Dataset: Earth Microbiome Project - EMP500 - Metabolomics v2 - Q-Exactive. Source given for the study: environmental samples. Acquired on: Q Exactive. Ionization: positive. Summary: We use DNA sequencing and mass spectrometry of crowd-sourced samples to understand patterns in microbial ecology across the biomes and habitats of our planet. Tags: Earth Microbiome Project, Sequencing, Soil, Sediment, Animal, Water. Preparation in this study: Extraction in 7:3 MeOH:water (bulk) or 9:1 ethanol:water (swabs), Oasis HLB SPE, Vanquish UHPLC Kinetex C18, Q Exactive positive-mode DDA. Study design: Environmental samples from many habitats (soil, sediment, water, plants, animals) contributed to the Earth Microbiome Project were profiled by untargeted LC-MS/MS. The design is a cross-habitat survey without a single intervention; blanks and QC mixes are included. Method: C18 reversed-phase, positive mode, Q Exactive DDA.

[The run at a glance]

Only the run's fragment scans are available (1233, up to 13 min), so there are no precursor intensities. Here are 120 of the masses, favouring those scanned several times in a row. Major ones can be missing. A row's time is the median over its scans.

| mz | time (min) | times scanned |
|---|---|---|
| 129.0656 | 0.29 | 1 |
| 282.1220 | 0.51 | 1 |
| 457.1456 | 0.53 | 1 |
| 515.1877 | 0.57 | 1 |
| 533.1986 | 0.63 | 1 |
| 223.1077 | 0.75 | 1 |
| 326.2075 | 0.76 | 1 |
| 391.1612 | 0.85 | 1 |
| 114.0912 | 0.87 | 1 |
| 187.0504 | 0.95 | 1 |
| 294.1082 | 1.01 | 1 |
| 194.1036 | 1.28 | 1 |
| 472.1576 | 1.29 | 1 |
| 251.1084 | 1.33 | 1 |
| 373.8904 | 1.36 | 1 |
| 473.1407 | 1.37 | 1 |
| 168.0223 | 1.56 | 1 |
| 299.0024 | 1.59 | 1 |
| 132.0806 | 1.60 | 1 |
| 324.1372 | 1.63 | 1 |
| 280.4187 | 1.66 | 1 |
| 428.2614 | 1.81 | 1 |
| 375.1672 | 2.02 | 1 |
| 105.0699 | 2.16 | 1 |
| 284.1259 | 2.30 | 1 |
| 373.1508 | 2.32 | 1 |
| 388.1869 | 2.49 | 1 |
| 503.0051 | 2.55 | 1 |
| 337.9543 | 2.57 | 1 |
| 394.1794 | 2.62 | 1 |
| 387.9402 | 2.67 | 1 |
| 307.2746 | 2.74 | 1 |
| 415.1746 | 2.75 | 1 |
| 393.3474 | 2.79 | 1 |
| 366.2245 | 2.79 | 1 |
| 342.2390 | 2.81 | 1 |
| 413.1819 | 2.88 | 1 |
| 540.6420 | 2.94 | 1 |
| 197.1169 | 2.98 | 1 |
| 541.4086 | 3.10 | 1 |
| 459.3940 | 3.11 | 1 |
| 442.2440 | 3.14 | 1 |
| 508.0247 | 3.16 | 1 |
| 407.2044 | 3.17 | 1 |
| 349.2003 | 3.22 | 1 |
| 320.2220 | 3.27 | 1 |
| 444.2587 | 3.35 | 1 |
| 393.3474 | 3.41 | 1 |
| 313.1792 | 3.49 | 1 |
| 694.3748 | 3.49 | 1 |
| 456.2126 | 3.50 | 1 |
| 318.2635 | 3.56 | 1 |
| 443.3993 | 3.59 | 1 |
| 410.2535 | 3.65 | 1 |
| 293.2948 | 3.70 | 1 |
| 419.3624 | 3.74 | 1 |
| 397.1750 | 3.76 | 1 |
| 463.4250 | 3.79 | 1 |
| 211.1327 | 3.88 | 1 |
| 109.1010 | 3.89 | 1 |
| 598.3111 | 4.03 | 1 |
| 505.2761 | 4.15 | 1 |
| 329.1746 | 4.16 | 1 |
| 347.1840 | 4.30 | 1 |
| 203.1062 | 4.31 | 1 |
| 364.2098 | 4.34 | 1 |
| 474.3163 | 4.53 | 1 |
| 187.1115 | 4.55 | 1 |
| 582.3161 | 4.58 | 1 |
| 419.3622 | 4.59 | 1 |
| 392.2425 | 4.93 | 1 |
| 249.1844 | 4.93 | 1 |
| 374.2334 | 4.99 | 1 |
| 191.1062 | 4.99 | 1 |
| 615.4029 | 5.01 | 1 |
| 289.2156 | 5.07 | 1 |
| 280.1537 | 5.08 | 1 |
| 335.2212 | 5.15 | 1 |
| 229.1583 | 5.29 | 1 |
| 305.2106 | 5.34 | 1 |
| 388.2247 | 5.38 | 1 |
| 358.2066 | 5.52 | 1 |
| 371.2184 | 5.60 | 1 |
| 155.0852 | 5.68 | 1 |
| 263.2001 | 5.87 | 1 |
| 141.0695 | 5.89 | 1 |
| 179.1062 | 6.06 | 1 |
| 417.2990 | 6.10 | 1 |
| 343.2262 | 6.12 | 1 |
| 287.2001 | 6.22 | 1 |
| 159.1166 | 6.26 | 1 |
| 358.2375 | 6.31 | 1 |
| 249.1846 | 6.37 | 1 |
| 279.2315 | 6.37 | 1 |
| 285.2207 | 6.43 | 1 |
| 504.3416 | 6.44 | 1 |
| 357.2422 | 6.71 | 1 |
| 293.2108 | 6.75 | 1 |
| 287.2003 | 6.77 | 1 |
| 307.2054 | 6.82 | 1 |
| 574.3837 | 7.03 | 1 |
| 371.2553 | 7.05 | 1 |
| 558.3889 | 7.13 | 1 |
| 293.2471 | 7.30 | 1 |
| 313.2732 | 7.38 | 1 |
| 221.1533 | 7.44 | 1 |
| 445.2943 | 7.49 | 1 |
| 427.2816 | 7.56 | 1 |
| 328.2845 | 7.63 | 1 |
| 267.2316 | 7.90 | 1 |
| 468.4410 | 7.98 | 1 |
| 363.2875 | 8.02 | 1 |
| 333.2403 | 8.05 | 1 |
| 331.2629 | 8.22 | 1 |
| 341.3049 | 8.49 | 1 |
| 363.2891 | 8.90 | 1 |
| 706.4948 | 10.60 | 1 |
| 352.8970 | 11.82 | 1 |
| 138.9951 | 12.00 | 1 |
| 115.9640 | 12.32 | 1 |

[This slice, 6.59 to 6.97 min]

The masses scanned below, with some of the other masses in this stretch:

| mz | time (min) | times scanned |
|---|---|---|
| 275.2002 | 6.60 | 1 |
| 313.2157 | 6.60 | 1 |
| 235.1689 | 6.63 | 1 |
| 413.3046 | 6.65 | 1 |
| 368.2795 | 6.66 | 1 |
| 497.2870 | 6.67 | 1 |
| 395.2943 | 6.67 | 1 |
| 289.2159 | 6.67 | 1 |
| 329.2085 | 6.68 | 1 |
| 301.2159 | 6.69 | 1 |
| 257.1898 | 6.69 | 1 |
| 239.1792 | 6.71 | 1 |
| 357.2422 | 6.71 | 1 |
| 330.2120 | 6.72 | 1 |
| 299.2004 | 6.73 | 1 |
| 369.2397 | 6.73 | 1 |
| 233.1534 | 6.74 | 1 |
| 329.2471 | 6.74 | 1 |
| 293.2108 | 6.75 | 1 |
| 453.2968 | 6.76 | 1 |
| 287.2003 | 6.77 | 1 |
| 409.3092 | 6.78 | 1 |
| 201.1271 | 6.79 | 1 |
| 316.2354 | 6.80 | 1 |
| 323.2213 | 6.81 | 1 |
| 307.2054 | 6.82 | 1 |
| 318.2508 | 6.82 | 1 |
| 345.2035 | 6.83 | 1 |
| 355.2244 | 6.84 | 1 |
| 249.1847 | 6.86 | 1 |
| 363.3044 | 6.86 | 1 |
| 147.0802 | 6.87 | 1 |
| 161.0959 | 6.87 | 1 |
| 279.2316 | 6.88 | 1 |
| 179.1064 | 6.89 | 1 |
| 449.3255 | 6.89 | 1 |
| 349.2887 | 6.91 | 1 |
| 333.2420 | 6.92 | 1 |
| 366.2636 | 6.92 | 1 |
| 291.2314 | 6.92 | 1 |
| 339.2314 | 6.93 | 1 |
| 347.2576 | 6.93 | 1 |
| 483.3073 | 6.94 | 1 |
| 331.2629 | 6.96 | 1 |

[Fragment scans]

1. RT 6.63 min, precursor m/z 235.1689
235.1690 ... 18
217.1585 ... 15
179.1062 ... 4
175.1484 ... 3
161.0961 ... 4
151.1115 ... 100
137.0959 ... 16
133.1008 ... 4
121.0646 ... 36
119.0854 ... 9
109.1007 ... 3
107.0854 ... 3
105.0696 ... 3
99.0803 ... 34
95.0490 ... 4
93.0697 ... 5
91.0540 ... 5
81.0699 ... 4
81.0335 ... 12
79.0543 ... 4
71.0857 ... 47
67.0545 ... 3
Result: The ion is C15H23O2+. Confidence 1.00.
Peak formulas, by exact mass:
  71.0857 = C5H11+
  79.0543 = C6H7+
  81.0335 = C5H5O+
  91.0540 = C7H7+
  93.0697 = C7H9+
  95.0490 = C6H7O+
  99.0803 = C6H11O+
  119.0854 = C9H11+
  121.0646 = C8H9O+
  133.1008 = C10H13+
  137.0959 = C9H13O+ (loss of C6H10O)
  151.1115 = C10H15O+ (loss of C5H8O)
  217.1585 = C15H21O+ (loss of H2O)
  235.1690 = C15H23O2+ precursor

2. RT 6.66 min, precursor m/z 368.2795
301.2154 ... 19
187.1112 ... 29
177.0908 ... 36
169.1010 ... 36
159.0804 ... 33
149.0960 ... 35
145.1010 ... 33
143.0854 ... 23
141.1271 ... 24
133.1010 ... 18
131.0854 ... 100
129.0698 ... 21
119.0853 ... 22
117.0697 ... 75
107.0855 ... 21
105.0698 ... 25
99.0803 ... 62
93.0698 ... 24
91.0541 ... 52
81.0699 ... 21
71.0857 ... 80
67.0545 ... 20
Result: The ion is C21H38NO4+. Confidence 0.99.
Peak formulas, by exact mass:
  67.0545 = C5H7+
  71.0857 = C5H11+
  81.0699 = C6H9+
  91.0541 = C7H7+
  93.0698 = C7H9+
  99.0803 = C6H11O+
  105.0698 = C8H9+
  107.0855 = C8H11+
  117.0697 = C9H9+
  119.0853 = C9H11+
  129.0698 = C10H9+
  133.1010 = C10H13+
  141.1271 = C9H17O+
  143.0854 = C11H11+
  145.1010 = C11H13+
  149.0960 = C10H13O+
  159.0804 = C11H11O+
  169.1010 = C13H13+
  177.0908 = C11H13O2+
  187.1112 = C13H15O+
  301.2154 = C20H29O2+

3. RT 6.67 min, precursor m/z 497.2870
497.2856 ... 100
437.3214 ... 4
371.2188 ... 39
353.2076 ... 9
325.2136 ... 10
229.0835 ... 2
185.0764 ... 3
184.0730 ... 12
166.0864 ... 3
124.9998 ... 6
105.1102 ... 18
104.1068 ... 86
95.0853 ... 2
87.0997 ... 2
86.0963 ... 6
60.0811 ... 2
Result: The ion is C28H42NaO6+. This scan alone may not settle the call.

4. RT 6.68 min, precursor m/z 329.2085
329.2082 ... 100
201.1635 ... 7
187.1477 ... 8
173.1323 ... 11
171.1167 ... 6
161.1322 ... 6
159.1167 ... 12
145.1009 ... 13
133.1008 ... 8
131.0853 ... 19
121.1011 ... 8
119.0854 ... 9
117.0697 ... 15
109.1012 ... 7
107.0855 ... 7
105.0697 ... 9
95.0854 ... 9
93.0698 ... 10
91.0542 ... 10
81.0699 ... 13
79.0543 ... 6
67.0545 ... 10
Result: Likely formula C19H30O3 ([M+Na]+, ion C19H30NaO3+). Confidence 0.73.
Peak formulas, by exact mass:
  67.0545 = C5H7+
  79.0543 = C6H7+
  81.0699 = C6H9+
  91.0542 = C7H7+
  93.0698 = C7H9+
  95.0854 = C7H11+
  105.0697 = C8H9+
  107.0855 = C8H11+
  109.1012 = C8H13+
  117.0697 = C9H9+
  119.0854 = C9H11+
  121.1011 = C9H13+
  133.1008 = C10H13+
  145.1009 = C11H13+
  159.1167 = C12H15+
  161.1322 = C12H17+
  171.1167 = C13H15+
  173.1323 = C13H17+
  187.1477 = C14H19+
  201.1635 = C15H21+
  329.2082 = C19H30NaO3+ precursor
Structure candidates for C19H30O3 [M+Na]+, most likely first:
  CC12CC(O)C3C(CCC4CC(O)CCC43C)C1CCC2=O, p=34%
  CC12CCC3C(CC(O)C4CC(O)CCC43C)C1CCC2=O, p=6%
  something else, p=60%

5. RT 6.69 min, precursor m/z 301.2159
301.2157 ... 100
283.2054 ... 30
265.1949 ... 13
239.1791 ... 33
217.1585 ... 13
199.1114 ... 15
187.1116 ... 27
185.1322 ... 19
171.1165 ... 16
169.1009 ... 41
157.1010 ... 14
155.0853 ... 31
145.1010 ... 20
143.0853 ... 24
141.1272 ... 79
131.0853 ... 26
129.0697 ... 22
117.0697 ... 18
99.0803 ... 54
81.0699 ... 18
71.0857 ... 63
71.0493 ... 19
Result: The ion is C20H29O2+. Confidence 0.99.
Peak formulas, by exact mass:
  71.0493 = C4H7O+
  71.0857 = C5H11+
  81.0699 = C6H9+
  99.0803 = C6H11O+
  117.0697 = C9H9+
  129.0697 = C10H9+
  141.1272 = C9H17O+
  143.0853 = C11H11+
  145.1010 = C11H13+
  155.0853 = C12H11+
  157.1010 = C12H13+
  169.1009 = C13H13+
  171.1165 = C13H15+
  185.1322 = C14H17+
  187.1116 = C13H15O+
  199.1114 = C14H15O+
  217.1585 = C15H21O+ (loss of C5H8O)
  239.1791 = C18H23+ (loss of C2H6O2)
  265.1949 = C20H25+ (loss of 2 H2O)
  283.2054 = C20H27O+ (loss of H2O)
  301.2157 = C20H29O2+ precursor

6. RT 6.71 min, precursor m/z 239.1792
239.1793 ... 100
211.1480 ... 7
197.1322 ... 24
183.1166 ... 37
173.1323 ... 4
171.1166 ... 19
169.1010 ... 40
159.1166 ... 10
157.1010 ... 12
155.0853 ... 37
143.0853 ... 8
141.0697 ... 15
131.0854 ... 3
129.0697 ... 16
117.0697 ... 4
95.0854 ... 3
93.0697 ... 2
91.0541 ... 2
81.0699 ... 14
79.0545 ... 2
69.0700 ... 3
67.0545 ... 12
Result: The ion is C18H23+. Confidence 0.98.
Peak formulas, by exact mass:
  67.0545 = C5H7+
  69.0700 = C5H9+
  79.0545 = C6H7+
  81.0699 = C6H9+
  91.0541 = C7H7+
  93.0697 = C7H9+
  95.0854 = C7H11+
  117.0697 = C9H9+
  129.0697 = C10H9+
  141.0697 = C11H9+ (loss of C7H14)
  143.0853 = C11H11+ (loss of C7H12)
  155.0853 = C12H11+ (loss of C6H12)
  157.1010 = C12H13+ (loss of C6H10)
  159.1166 = C12H15+ (loss of C6H8)
  169.1010 = C13H13+ (loss of C5H10)
  171.1166 = C13H15+ (loss of C5H8)
  173.1323 = C13H17+ (loss of C5H6)
  183.1166 = C14H15+ (loss of C4H8)
  197.1322 = C15H17+ (loss of C3H6)
  211.1480 = C16H19+ (loss of C2H4)
  239.1793 = C18H23+ precursor

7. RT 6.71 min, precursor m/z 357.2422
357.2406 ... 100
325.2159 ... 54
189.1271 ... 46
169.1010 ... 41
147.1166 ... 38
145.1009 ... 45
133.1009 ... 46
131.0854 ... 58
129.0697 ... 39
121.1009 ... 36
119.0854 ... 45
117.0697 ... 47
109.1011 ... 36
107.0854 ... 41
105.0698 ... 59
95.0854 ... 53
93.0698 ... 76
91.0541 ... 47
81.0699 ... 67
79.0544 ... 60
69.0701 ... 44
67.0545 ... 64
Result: The ion is C23H33O3+. Confidence 1.00.
Peak formulas, by exact mass:
  67.0545 = C5H7+
  69.0701 = C5H9+
  79.0544 = C6H7+
  81.0699 = C6H9+
  91.0541 = C7H7+
  93.0698 = C7H9+
  95.0854 = C7H11+
  105.0698 = C8H9+
  107.0854 = C8H11+
  109.1011 = C8H13+
  117.0697 = C9H9+
  119.0854 = C9H11+
  121.1009 = C9H13+
  129.0697 = C10H9+
  133.1009 = C10H13+
  145.1009 = C11H13+
  147.1166 = C11H15+
  169.1010 = C13H13+
  189.1271 = C13H17O+
  325.2159 = C22H29O2+ (loss of CH4O)
  357.2406 = C23H33O3+ precursor

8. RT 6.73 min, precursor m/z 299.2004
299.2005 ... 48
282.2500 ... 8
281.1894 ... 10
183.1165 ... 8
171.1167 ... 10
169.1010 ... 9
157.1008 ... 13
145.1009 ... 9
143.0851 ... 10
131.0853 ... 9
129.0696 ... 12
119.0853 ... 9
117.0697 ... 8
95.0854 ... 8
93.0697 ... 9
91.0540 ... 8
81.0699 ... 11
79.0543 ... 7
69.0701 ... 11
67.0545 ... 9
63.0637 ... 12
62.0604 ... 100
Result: The ion is C20H27O2+.

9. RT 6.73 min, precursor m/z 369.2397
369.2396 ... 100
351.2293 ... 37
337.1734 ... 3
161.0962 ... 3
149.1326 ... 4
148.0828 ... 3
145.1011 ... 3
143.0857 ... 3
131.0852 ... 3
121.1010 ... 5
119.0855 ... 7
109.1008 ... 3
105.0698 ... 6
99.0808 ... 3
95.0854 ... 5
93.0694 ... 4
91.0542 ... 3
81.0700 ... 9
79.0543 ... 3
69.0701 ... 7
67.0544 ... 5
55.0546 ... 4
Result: Likely formula C22H34O3 ([M+Na]+, ion C22H34NaO3+). Confidence 0.89.
Peak formulas, by exact mass:
  55.0546 = C4H7+
  67.0544 = C5H7+
  69.0701 = C5H9+
  79.0543 = C6H7+
  81.0700 = C6H9+
  91.0542 = C7H7+
  93.0694 = C7H9+
  95.0854 = C7H11+
  99.0808 = C6H11O+
  105.0698 = C8H9+
  109.1008 = C8H13+
  119.0855 = C9H11+
  121.1010 = C9H13+
  143.0857 = C11H11+
  145.1011 = C11H13+
  149.1326 = C11H17+
  161.0962 = C11H13O+
  351.2293 = C22H32NaO2+ (loss of H2O)
  369.2396 = C22H34NaO3+ precursor

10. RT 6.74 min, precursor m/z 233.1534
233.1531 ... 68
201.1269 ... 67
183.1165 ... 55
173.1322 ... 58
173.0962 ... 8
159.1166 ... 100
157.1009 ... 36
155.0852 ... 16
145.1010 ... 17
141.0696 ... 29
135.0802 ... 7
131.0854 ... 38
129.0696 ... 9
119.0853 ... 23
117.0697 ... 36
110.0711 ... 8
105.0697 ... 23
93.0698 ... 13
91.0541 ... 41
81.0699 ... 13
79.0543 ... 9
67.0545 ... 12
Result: The ion is C15H21O2+. Confidence 1.00.
Peak formulas, by exact mass:
  67.0545 = C5H7+
  79.0543 = C6H7+
  81.0699 = C6H9+
  91.0541 = C7H7+
  93.0698 = C7H9+
  105.0697 = C8H9+
  117.0697 = C9H9+
  119.0853 = C9H11+
  129.0696 = C10H9+
  135.0802 = C9H11O+ (loss of C6H10O)
  145.1010 = C11H13+ (loss of C4H8O2)
  155.0852 = C12H11+
  157.1009 = C12H13+ (loss of C3H8O2)
  159.1166 = C12H15+ (loss of C3H6O2)
  173.0962 = C12H13O+ (loss of C3H8O)
  173.1322 = C13H17+ (loss of C2H4O2)
  183.1165 = C14H15+
  201.1269 = C14H17O+ (loss of CH4O)
  233.1531 = C15H21O2+ precursor

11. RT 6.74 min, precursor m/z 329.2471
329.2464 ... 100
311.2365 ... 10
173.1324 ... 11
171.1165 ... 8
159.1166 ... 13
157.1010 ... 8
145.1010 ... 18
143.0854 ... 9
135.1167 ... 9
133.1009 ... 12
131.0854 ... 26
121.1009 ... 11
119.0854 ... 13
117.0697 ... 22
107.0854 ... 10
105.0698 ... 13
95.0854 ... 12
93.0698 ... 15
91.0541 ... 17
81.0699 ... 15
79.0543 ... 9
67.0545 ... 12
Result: Probably FA 22:5;O, C22H34O3, as [M+H-H2O]+. Confidence 0.83.
Peak formulas, by exact mass:
  67.0545 = C5H7+
  79.0543 = C6H7+
  81.0699 = C6H9+
  91.0541 = C7H7+
  93.0698 = C7H9+
  95.0854 = C7H11+
  105.0698 = C8H9+
  107.0854 = C8H11+
  117.0697 = C9H9+
  119.0854 = C9H11+
  121.1009 = C9H13+
  133.1009 = C10H13+
  135.1167 = C10H15+
  143.0854 = C11H11+
  145.1010 = C11H13+
  157.1010 = C12H13+
  159.1166 = C12H15+
  171.1165 = C13H15+
  173.1324 = C13H17+
  311.2365 = C22H31O+ (loss of H2O)
  329.2464 = C22H33O2+ precursor

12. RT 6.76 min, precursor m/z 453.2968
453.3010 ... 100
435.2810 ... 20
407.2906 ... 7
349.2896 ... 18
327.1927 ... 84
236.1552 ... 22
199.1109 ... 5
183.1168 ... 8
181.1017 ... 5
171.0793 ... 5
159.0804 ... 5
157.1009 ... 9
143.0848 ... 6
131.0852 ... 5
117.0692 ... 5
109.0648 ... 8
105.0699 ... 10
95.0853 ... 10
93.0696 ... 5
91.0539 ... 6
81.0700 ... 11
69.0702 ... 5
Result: Candidate ion formulas, none certain: C27H42NaO4+, score 0.12. Low-mass fragments fit 157.1009 C12H13+, 143.0848 C11H11+, 117.0692 C9H9+, 109.0648 C7H9O+, 105.0699 C8H9+, 95.0853 C7H11+, 93.0696 C7H9+, 91.0539 C7H7+, 81.0700 C6H9+, 69.0702 C5H9+.

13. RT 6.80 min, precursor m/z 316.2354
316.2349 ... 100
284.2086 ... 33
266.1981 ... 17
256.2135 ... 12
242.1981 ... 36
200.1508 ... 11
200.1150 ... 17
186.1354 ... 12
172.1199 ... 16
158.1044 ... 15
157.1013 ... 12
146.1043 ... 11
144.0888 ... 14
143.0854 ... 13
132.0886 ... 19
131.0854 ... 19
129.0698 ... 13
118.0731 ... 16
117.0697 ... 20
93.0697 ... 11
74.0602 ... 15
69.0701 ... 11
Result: Ion formula probably C21H31O2+. What was isolated is the M+1 isotope of that ion.

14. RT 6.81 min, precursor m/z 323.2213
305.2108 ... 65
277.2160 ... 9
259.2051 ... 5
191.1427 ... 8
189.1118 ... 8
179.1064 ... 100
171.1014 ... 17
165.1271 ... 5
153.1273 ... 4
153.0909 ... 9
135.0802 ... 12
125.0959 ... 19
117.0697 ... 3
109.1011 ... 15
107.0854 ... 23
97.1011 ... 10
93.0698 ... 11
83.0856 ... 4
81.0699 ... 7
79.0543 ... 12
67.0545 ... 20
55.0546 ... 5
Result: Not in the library, but it fragments like FA 18:4;O offset by +30.0106 = +CH2O. So [M+H]+ of C19H30O4. Treat the relationship as a lead only.
Peak formulas, by exact mass:
  55.0546 = C4H7+
  67.0545 = C5H7+
  79.0543 = C6H7+
  81.0699 = C6H9+
  83.0856 = C6H11+
  93.0698 = C7H9+
  97.1011 = C7H13+
  107.0854 = C8H11+
  109.1011 = C8H13+
  117.0697 = C9H9+
  125.0959 = C8H13O+
  135.0802 = C9H11O+
  153.0909 = C9H13O2+
  153.1273 = C10H17O+
  165.1271 = C11H17O+
  179.1064 = C11H15O2+
  191.1427 = C13H19O+
  259.2051 = C18H27O+ (loss of CH2O2 + H2O)
  305.2108 = C19H29O3+ (loss of H2O)

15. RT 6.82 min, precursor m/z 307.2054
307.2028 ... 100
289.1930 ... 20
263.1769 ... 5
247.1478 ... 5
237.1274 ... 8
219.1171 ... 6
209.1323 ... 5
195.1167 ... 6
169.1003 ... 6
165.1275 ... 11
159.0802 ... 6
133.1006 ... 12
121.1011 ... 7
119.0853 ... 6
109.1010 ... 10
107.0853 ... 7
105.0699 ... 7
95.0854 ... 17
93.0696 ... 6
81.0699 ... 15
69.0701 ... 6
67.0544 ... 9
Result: Low-mass fragments fit 133.1006 C10H13+, 121.1011 C9H13+, 119.0853 C9H11+, 109.1010 C8H13+, 107.0853 C8H11+, 105.0699 C8H9+, 95.0854 C7H11+, 93.0696 C7H9+, 81.0699 C6H9+, 69.0701 C5H9+, 67.0544 C5H7+.

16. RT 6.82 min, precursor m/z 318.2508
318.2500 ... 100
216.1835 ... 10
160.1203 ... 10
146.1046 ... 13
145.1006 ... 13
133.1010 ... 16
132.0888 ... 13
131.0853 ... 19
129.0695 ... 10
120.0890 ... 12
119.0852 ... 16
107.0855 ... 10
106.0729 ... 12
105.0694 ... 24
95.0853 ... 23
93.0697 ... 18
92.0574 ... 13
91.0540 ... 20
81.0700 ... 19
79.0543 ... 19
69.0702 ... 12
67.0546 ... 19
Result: Low-mass fragments fit 107.0855 C8H11+, 105.0694 C8H9+, 95.0853 C7H11+, 93.0697 C7H9+, 91.0540 C7H7+, 81.0700 C6H9+, 79.0543 C6H7+, 69.0702 C5H9+, 67.0546 C5H7+. Often a marker: 91.0540 (benzyl or tropylium); isomers are possible.

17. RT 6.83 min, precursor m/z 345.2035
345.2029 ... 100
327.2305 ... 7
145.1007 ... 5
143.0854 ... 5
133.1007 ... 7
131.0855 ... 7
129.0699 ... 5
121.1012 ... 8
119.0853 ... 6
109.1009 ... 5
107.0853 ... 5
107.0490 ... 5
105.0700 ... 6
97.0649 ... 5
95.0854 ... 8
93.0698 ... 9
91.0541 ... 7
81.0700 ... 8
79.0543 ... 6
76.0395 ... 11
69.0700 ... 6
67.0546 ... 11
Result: Elutes with scan 14, and the two masses fit one molecule, C19H30O4, as [M+H]+ there and [M+Na]+ here. So this ion is probably C19H30NaO4+.
Peak formulas, by exact mass:
  67.0546 = C5H7+
  69.0700 = C5H9+
  79.0543 = C6H7+
  81.0700 = C6H9+
  91.0541 = C7H7+
  93.0698 = C7H9+
  95.0854 = C7H11+
  97.0649 = C6H9O+
  105.0700 = C8H9+
  107.0490 = C7H7O+
  107.0853 = C8H11+
  109.1009 = C8H13+
  119.0853 = C9H11+
  121.1012 = C9H13+
  129.0699 = C10H9+
  133.1007 = C10H13+
  143.0854 = C11H11+
  145.1007 = C11H13+
  345.2029 = C19H30NaO4+ precursor

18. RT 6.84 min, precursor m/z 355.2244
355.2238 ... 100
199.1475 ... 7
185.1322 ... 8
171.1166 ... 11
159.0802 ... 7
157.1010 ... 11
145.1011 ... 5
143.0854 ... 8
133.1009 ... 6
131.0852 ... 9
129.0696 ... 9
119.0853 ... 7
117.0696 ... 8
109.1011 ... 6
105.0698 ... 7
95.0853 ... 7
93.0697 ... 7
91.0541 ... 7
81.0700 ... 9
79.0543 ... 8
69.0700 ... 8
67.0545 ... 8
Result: Ion formula probably C21H32NaO3+. Confidence 0.76.
Peak formulas, by exact mass:
  67.0545 = C5H7+
  69.0700 = C5H9+
  79.0543 = C6H7+
  81.0700 = C6H9+
  91.0541 = C7H7+
  93.0697 = C7H9+
  95.0853 = C7H11+
  105.0698 = C8H9+
  109.1011 = C8H13+
  117.0696 = C9H9+
  119.0853 = C9H11+
  129.0696 = C10H9+
  133.1009 = C10H13+
  143.0854 = C11H11+
  145.1011 = C11H13+
  157.1010 = C12H13+
  159.0802 = C11H11O+
  171.1166 = C13H15+
  185.1322 = C14H17+
  199.1475 = C15H19+
  355.2238 = C21H32NaO3+ precursor

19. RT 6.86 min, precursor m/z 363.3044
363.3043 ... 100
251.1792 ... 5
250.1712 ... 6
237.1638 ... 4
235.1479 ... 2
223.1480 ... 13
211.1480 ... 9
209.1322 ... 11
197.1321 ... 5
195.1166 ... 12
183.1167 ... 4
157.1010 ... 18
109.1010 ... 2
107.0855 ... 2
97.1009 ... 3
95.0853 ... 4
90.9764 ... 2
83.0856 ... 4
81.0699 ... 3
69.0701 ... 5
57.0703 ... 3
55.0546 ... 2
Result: The ion is C27H39+. Confidence 0.91.
Peak formulas, by exact mass:
  55.0546 = C4H7+
  57.0703 = C4H9+
  69.0701 = C5H9+
  81.0699 = C6H9+
  83.0856 = C6H11+
  95.0853 = C7H11+
  97.1009 = C7H13+
  107.0855 = C8H11+
  109.1010 = C8H13+
  157.1010 = C12H13+
  183.1167 = C14H15+
  195.1166 = C15H15+
  197.1321 = C15H17+
  209.1322 = C16H17+
  211.1480 = C16H19+
  223.1480 = C17H19+
  235.1479 = C18H19+
  237.1638 = C18H21+
  250.1712 = C19H22+•
  251.1792 = C19H23+
  363.3043 = C27H39+ precursor

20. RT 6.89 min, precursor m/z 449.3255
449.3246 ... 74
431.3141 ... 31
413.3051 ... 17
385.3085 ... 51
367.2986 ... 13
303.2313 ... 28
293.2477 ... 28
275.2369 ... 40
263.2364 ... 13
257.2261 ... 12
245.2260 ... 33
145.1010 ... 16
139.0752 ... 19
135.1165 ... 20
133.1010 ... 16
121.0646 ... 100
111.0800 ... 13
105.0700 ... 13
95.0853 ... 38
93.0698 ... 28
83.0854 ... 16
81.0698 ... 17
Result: The ion is C27H45O5+. Confidence 0.90.
Peak formulas, by exact mass:
  81.0698 = C6H9+
  83.0854 = C6H11+
  93.0698 = C7H9+
  95.0853 = C7H11+
  105.0700 = C8H9+
  111.0800 = C7H11O+
  121.0646 = C8H9O+
  133.1010 = C10H13+
  135.1165 = C10H15+
  139.0752 = C8H11O2+
  145.1010 = C11H13+
  245.2260 = C18H29+
  257.2261 = C19H29+
  263.2364 = C18H31O+
  275.2369 = C19H31O+
  293.2477 = C19H33O2+
  303.2313 = C20H31O2+
  367.2986 = C26H39O+
  385.3085 = C26H41O2+ (loss of CH2O2 + H2O)
  413.3051 = C27H41O3+ (loss of 2 H2O)
  431.3141 = C27H43O4+ (loss of H2O)
  449.3246 = C27H45O5+ precursor

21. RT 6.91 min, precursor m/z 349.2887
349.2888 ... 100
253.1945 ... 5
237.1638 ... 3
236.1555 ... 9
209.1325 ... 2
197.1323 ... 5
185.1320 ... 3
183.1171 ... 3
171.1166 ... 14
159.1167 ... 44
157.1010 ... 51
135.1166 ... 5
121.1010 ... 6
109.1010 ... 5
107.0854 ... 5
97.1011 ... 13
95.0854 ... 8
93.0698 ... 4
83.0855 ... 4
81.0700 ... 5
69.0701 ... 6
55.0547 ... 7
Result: Ion formula probably C26H37+. May be an in-source fragment. Confidence 0.90.
Peak formulas, by exact mass:
  55.0547 = C4H7+
  69.0701 = C5H9+
  81.0700 = C6H9+
  83.0855 = C6H11+
  93.0698 = C7H9+
  95.0854 = C7H11+
  97.1011 = C7H13+
  107.0854 = C8H11+
  109.1010 = C8H13+
  121.1010 = C9H13+
  135.1166 = C10H15+
  157.1010 = C12H13+
  159.1167 = C12H15+
  171.1166 = C13H15+
  183.1171 = C14H15+
  185.1320 = C14H17+
  197.1323 = C15H17+
  209.1325 = C16H17+
  236.1555 = C18H20+•
  237.1638 = C18H21+
  253.1945 = C19H25+ (loss of C7H12)
  349.2888 = C26H37+ precursor

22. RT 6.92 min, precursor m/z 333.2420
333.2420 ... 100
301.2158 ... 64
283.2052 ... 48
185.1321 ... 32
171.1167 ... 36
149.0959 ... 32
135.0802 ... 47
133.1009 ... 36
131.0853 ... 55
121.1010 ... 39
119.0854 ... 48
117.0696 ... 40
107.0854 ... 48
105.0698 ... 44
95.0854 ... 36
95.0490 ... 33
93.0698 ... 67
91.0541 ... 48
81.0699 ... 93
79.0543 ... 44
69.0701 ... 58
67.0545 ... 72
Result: The ion is C21H33O3+. Confidence 1.00.
Peak formulas, by exact mass:
  67.0545 = C5H7+
  69.0701 = C5H9+
  79.0543 = C6H7+
  81.0699 = C6H9+
  91.0541 = C7H7+
  93.0698 = C7H9+
  95.0490 = C6H7O+
  95.0854 = C7H11+
  105.0698 = C8H9+
  107.0854 = C8H11+
  117.0696 = C9H9+
  119.0854 = C9H11+
  121.1010 = C9H13+
  133.1009 = C10H13+
  135.0802 = C9H11O+
  149.0959 = C10H13O+
  171.1167 = C13H15+
  185.1321 = C14H17+
  283.2052 = C20H27O+
  301.2158 = C20H29O2+ (loss of CH4O)
  333.2420 = C21H33O3+ precursor

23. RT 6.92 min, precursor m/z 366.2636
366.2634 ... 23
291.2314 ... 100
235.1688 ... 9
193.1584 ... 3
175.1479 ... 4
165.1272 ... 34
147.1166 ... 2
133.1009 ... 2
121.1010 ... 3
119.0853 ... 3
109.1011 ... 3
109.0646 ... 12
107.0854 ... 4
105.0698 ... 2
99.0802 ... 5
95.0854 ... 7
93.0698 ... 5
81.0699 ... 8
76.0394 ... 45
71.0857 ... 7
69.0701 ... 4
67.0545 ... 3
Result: The ion is C21H36NO4+. Confidence 1.00.
Peak formulas, by exact mass:
  71.0857 = C5H11+
  76.0394 = C2H6NO2+
  81.0699 = C6H9+
  93.0698 = C7H9+
  95.0854 = C7H11+
  99.0802 = C6H11O+
  107.0854 = C8H11+
  109.0646 = C7H9O+
  165.1272 = C11H17O+
  235.1688 = C15H23O2+
  291.2314 = C19H31O2+ (loss of C2H5NO2)
  366.2634 = C21H36NO4+ precursor

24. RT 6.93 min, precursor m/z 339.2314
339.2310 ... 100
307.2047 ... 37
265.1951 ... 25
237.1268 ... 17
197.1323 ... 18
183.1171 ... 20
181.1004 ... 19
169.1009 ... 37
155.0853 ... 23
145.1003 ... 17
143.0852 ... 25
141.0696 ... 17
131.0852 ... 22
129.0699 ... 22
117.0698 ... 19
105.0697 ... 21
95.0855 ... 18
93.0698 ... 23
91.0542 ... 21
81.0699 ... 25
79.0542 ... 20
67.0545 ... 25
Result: The ion is C23H31O2+. Confidence 1.00.
Peak formulas, by exact mass:
  67.0545 = C5H7+
  79.0542 = C6H7+
  81.0699 = C6H9+
  91.0542 = C7H7+
  93.0698 = C7H9+
  95.0855 = C7H11+
  105.0697 = C8H9+
  117.0698 = C9H9+
  129.0699 = C10H9+
  141.0696 = C11H9+
  143.0852 = C11H11+
  145.1003 = C11H13+
  155.0853 = C12H11+
  169.1009 = C13H13+
  181.1004 = C14H13+
  183.1171 = C14H15+
  197.1323 = C15H17+
  237.1268 = C17H17O+
  265.1951 = C20H25+ (loss of C3H6O2)
  307.2047 = C22H27O+ (loss of CH4O)
  339.2310 = C23H31O2+ precursor

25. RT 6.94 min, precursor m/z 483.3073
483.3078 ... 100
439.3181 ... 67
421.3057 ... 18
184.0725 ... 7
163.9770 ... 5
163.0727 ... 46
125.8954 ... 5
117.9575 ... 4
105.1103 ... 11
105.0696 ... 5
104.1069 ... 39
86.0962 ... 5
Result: Likely formula C28H44O5 ([M+Na]+, ion C28H44NaO5+). Confidence 0.87.
Peak formulas, by exact mass:
  105.0696 = C8H9+
  163.0727 = C8H12NaO2+
  439.3181 = C27H44NaO3+ (loss of CO2)
  483.3078 = C28H44NaO5+ precursor

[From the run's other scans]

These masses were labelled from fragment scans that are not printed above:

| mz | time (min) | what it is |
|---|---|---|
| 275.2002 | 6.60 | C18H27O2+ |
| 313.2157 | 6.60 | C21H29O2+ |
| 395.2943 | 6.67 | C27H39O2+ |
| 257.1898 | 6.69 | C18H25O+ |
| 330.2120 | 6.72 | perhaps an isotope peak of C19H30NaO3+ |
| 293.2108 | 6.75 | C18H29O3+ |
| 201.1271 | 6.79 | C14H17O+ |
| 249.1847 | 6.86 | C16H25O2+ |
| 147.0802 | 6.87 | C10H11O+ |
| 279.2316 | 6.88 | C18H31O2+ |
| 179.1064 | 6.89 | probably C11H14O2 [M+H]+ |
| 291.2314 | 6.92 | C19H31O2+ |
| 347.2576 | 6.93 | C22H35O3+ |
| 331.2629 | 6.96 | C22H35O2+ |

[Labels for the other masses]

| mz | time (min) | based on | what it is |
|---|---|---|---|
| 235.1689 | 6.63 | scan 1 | C15H23O2+ |
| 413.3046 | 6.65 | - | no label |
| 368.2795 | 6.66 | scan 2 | C21H38NO4+ |
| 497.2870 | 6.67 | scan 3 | probably C28H42NaO6+ |
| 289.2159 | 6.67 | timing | probably [M+H-H2O]+ of the molecule that gives 329.2085 (C19H30O3) |
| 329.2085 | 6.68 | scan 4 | probably C19H30O3 [M+Na]+ |
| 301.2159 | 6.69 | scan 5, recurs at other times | C20H29O2+ (perhaps background, or a peak's tail) |
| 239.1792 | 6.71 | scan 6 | C18H23+ |
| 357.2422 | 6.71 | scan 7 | C23H33O3+ |
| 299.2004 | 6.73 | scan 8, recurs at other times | probably C20H27O2+ (perhaps background, or a peak's tail) |
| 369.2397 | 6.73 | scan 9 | probably C22H34O3 [M+Na]+ |
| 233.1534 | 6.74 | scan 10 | C15H21O2+ |
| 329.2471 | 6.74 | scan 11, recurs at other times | likely FA 22:5;O, C22H34O3 [M+H-H2O]+ (perhaps background, or a peak's tail) |
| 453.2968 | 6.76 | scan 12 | no label |
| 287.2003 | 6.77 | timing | probably [M+H-2H2O]+ of the molecule that gives 323.2213 (C19H30O4) |
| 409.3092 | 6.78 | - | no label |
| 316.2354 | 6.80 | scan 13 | perhaps an isotope peak of C21H31O2+ |
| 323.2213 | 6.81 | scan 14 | probably C19H30O4 [M+H]+ |
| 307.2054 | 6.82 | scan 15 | no label |
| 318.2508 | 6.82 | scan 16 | no label |
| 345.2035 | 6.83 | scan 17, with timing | probably [M+Na]+ of the molecule that gives 323.2213 (C19H30O4) |
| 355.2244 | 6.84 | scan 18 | tentatively C21H32NaO3+ |
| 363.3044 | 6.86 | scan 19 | C27H39+ |
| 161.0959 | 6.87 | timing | probably [M+H-H2O]+ of the molecule that gives 179.1064 (C11H14O2) |
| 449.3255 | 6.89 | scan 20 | C27H45O5+ |
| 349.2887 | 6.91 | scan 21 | tentatively C26H37+ |
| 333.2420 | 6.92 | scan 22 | C21H33O3+ |
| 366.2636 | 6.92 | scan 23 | C21H36NO4+ |
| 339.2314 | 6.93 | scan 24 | C23H31O2+ |
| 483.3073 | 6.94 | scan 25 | probably C28H44O5 [M+Na]+ |

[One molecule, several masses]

- At 6.68 min, 2 masses probably come from one molecule, C19H30O3: 329.2085 [M+Na]+ and 289.2159 [M+H-H2O]+.
- At 6.81 min, 3 masses probably come from one molecule, C19H30O4: 323.2213 [M+H]+, 345.2035 [M+Na]+ and 287.2003 [M+H-2H2O]+.
- At 6.89 min, 2 masses probably come from one molecule, C11H14O2: 179.1064 [M+H]+ and 161.0959 [M+H-H2O]+.